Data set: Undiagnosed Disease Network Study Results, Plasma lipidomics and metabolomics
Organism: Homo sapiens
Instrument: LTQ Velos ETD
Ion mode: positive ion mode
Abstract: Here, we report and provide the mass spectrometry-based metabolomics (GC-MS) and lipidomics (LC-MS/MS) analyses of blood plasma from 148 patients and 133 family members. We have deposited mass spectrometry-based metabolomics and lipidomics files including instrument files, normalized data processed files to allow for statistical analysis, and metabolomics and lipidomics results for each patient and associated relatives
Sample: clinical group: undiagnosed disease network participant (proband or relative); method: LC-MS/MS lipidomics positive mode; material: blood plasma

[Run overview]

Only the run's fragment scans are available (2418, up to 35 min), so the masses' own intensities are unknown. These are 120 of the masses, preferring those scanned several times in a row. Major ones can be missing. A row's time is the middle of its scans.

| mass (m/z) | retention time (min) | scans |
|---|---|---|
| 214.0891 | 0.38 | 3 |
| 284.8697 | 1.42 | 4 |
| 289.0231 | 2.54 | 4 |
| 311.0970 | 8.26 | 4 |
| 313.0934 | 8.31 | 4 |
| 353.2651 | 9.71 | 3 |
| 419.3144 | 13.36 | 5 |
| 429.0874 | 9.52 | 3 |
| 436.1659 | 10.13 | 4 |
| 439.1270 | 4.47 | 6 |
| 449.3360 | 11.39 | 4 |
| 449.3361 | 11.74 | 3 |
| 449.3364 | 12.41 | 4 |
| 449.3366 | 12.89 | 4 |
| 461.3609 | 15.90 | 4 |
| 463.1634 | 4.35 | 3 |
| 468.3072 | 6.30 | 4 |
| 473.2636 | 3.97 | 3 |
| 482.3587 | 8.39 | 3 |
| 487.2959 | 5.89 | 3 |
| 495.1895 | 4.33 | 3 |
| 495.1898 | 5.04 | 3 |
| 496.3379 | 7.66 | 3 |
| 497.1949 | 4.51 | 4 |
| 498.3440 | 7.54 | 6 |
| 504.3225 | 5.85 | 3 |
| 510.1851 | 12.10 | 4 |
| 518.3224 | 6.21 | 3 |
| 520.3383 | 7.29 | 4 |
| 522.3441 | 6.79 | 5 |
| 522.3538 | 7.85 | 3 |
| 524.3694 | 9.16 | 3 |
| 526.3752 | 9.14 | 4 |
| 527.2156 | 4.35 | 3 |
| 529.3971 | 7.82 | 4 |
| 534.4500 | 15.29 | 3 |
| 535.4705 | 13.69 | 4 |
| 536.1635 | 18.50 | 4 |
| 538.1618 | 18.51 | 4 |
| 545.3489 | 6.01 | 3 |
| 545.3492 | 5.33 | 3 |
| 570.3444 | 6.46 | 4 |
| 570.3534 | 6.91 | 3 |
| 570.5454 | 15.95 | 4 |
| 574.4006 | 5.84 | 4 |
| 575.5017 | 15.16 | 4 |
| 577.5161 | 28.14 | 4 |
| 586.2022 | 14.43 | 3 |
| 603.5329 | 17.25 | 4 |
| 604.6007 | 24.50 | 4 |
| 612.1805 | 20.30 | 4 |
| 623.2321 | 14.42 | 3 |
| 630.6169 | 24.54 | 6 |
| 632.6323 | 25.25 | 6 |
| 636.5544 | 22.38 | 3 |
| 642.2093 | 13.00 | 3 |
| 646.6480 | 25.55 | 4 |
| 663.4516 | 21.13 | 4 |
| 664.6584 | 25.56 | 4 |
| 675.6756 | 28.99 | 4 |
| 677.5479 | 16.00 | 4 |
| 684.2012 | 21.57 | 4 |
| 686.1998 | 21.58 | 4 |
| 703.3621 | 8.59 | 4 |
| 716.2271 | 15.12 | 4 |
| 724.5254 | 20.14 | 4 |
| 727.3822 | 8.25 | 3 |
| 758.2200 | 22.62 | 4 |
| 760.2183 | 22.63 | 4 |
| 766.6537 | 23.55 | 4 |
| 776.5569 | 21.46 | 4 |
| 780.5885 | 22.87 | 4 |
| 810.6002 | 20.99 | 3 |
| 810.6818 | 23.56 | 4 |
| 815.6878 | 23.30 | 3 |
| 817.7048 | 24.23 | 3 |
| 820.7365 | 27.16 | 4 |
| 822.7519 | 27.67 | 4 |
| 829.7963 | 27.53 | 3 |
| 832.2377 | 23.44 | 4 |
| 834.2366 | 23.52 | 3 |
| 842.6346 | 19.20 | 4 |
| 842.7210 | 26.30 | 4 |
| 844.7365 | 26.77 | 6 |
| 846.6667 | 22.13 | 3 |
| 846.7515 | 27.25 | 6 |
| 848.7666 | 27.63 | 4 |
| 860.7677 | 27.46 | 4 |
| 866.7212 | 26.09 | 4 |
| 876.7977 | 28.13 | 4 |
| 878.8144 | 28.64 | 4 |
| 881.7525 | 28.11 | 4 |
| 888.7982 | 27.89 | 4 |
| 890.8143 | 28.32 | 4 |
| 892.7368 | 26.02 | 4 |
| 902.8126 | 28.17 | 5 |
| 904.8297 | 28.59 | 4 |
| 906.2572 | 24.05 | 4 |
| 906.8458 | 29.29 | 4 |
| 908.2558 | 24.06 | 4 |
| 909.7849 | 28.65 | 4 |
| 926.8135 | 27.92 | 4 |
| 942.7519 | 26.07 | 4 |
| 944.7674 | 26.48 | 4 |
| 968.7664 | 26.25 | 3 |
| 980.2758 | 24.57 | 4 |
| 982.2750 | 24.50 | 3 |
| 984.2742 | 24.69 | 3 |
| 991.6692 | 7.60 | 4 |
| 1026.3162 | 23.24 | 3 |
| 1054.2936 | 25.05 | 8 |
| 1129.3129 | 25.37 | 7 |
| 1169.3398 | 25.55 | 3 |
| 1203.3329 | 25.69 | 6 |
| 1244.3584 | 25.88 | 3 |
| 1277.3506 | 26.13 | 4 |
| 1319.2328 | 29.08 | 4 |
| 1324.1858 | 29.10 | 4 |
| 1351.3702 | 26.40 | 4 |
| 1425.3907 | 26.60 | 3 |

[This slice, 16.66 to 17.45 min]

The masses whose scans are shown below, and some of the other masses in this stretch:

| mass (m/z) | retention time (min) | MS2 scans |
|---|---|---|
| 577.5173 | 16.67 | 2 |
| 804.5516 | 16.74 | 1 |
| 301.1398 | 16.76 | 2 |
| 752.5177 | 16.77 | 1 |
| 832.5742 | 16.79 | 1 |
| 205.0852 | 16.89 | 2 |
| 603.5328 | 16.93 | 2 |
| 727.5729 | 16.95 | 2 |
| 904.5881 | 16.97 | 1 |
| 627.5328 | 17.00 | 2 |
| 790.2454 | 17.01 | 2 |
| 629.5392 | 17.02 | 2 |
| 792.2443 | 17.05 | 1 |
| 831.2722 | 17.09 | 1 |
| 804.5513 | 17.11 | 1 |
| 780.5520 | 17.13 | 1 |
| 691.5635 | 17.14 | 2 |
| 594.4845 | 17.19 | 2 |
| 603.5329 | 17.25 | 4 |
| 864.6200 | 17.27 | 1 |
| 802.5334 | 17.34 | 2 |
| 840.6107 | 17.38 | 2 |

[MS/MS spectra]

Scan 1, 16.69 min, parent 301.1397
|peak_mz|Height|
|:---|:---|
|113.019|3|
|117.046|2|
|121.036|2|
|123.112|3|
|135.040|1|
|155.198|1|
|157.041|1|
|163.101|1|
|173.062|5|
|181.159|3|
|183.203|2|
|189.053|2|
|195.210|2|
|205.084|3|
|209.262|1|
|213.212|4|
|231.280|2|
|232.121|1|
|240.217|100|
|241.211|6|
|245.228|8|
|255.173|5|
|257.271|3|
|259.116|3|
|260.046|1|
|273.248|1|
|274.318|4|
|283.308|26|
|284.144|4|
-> Ion formula probably C16H22NaO4+. This scan alone may not settle the call.

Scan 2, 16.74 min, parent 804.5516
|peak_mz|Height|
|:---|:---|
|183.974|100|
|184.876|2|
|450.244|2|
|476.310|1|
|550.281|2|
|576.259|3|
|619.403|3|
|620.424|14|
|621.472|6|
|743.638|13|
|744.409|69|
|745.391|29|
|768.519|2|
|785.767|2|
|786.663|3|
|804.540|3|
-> The ion is C46H79NO8P+. This scan alone may not settle the call. Some main peaks are unassigned, so the spectrum may be mixed.

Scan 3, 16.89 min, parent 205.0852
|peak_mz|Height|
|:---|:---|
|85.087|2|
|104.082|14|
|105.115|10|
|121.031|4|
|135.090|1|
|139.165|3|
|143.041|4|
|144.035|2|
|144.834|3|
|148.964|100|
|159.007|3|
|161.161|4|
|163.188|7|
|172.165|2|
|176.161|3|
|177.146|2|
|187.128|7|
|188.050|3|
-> The ion is C12H13O3+. This scan alone may not settle the call. Some main peaks are unassigned, so the spectrum may be mixed.

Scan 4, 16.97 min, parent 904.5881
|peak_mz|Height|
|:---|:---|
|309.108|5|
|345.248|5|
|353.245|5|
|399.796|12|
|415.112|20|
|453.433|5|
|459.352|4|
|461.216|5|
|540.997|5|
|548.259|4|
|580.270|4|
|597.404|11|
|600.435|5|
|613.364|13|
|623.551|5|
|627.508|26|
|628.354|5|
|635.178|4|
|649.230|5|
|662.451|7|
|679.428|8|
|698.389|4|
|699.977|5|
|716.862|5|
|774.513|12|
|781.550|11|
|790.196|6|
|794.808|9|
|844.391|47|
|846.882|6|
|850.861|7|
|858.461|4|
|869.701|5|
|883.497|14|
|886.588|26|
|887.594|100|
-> Ion formula probably C47H87NO13P+. This scan alone may not settle the call.

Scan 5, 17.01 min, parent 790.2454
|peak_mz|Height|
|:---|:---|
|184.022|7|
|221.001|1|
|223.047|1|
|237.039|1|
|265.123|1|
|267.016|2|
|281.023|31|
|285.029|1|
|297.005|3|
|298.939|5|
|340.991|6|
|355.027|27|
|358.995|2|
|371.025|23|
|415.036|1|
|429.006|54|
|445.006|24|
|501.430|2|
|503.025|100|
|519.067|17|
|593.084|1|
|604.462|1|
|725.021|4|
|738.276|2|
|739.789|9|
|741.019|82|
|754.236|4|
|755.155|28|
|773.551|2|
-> Reads as siloxane background ion. This scan alone may not settle the call. Estimated probability 0.93.

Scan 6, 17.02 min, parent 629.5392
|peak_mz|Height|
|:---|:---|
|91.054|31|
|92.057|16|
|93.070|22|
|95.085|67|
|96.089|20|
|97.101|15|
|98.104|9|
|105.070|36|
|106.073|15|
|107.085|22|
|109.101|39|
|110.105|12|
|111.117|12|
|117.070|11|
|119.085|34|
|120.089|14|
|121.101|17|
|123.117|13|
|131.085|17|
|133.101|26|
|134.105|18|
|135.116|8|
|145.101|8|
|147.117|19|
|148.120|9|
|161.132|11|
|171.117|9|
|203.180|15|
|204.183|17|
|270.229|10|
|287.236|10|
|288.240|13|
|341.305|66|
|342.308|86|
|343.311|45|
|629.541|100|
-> Ion formula probably C41H71O4+. The selected precursor is its M+2 isotope peak. Estimated probability 0.61.

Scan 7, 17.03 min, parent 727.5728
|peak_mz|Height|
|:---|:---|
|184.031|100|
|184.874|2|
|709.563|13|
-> Ion formula probably C41H80N2O6P+. Estimated probability 0.64.
Peak formulas, by exact mass: 709.563 C41H78N2O5P+ (H2O lost)

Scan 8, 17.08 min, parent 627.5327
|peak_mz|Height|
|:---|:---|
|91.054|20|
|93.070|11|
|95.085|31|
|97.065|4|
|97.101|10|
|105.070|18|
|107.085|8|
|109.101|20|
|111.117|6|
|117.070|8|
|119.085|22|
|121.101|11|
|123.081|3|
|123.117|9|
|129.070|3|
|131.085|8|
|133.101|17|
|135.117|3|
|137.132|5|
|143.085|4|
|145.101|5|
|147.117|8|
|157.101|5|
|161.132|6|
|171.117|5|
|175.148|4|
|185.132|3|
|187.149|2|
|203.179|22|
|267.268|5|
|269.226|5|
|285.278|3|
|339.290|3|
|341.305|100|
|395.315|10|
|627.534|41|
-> Ion formula probably C41H71O4+.
Peak formulas, by exact mass: 91.054 C7H7+; 93.070 C7H9+; 95.085 C7H11+; 97.101 C7H13+; 105.070 C8H9+; 107.085 C8H11+; 109.101 C8H13+; 111.117 C8H15+; 117.070 C9H9+; 119.085 C9H11+; 121.101 C9H13+; 123.117 C9H15+; 131.085 C10H11+; 133.101 C10H13+; 137.132 C10H17+; 143.085 C11H11+; 145.101 C11H13+; 147.117 C11H15+; 157.101 C12H13+; 161.132 C12H17+; 171.117 C13H15+; 175.148 C13H19+; 203.179 C15H23+; 267.268 C18H35O+; 269.226 C20H29+; 341.305 C21H41O3+; 395.315 C24H43O4+; 627.534 C41H71O4+ precursor

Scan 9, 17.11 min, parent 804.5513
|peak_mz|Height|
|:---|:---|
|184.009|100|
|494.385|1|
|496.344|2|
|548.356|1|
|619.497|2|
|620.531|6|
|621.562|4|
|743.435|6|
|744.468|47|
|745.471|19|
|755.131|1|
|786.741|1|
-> Ion formula probably C46H79NO8P+.

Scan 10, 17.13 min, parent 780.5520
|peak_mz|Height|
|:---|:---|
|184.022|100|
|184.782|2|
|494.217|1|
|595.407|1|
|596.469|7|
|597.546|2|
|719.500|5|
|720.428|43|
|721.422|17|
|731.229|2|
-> Ion formula probably C44H79NO8P+.

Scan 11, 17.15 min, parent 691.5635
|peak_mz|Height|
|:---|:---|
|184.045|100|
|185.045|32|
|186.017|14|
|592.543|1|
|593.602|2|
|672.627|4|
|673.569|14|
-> Reads as inorganic or metal-containing ion. This scan alone may not settle the call. Estimated probability 0.73.

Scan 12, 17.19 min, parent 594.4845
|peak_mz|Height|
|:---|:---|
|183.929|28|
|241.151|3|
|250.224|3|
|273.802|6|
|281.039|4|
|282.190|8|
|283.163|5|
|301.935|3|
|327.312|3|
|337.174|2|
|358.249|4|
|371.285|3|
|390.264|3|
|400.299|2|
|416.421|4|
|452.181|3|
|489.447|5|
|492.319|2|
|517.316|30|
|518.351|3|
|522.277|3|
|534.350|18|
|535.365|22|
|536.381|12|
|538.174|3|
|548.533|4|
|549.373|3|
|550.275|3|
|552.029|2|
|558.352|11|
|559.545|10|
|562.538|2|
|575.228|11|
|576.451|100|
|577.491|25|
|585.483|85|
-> The ion is C32H69NO6P+. This scan alone may not settle the call. Some main peaks are unassigned, so the spectrum may be mixed.

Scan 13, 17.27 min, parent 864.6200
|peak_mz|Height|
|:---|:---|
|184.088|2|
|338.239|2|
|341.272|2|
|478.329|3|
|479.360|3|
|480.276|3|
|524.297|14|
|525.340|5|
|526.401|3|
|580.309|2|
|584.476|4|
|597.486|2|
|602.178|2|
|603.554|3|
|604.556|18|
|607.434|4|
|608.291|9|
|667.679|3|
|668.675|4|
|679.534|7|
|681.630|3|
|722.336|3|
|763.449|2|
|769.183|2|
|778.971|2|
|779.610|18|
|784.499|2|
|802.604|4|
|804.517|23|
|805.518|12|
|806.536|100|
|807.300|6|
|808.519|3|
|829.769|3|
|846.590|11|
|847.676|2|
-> Ion formula probably C46H90NO11S+. This scan alone may not settle the call. Some main peaks are unassigned, so the spectrum may be mixed.

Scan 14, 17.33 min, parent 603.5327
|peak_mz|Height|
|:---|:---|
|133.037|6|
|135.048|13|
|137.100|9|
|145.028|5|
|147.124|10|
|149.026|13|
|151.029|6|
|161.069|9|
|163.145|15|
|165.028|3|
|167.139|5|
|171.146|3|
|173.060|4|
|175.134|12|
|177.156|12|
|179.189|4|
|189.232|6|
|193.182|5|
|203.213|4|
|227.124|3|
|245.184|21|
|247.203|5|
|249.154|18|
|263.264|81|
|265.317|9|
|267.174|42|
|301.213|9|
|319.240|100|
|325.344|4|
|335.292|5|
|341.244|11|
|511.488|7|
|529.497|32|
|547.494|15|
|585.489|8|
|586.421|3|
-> Ion formula probably C39H71O4+.

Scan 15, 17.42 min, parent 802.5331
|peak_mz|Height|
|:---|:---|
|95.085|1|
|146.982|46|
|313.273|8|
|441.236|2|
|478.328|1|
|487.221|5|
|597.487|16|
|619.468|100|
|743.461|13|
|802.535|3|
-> The ion is C44H78NNaO8P+. Estimated probability 0.99. Class: Glycerophospholipids.
Peak formulas, by exact mass: 146.982 C2H5NaO4P+; 313.273 C19H37O3+; 487.221 C25H37NaO6P+; 597.487 C39H65O4+; 743.461 C41H69NaO8P+ (C3H9N lost); 802.535 C44H78NNaO8P+ precursor

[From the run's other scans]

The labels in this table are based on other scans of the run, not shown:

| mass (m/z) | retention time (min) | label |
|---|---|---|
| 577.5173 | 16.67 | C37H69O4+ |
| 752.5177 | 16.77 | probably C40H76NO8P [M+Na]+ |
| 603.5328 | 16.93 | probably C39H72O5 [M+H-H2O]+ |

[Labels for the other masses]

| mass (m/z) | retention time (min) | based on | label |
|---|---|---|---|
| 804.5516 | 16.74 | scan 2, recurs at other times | probably C46H79NO8P+ (the spectrum may be mixed) (perhaps background, or a peak's tail) |
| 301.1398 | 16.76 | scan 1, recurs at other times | tentatively C16H22NaO4+ (perhaps background, or a peak's tail) |
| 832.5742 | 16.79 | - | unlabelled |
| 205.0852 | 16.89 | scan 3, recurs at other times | probably C12H13O3+ (the spectrum may be mixed) (perhaps background, or a peak's tail) |
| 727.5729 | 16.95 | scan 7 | tentatively C41H80N2O6P+ |
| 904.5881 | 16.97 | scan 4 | tentatively C47H87NO13P+ |
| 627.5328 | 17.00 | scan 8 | tentatively C41H71O4+ |
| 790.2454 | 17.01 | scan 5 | probably a siloxane background ion |
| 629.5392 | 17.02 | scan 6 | perhaps an isotope peak of C41H71O4+ |
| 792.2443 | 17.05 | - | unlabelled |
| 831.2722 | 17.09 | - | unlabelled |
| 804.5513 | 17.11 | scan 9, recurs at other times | tentatively C46H79NO8P+ (perhaps background, or a peak's tail) |
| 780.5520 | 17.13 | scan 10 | tentatively C44H79NO8P+ |
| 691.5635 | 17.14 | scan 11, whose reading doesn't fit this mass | unlabelled |
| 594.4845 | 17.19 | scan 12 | probably C32H69NO6P+ (the spectrum may be mixed) |
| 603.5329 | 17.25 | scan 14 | tentatively C39H71O4+ |
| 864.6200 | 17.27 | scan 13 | tentatively C46H90NO11S+ (the spectrum may be mixed) |
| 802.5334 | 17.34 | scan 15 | C44H78NNaO8P+ |
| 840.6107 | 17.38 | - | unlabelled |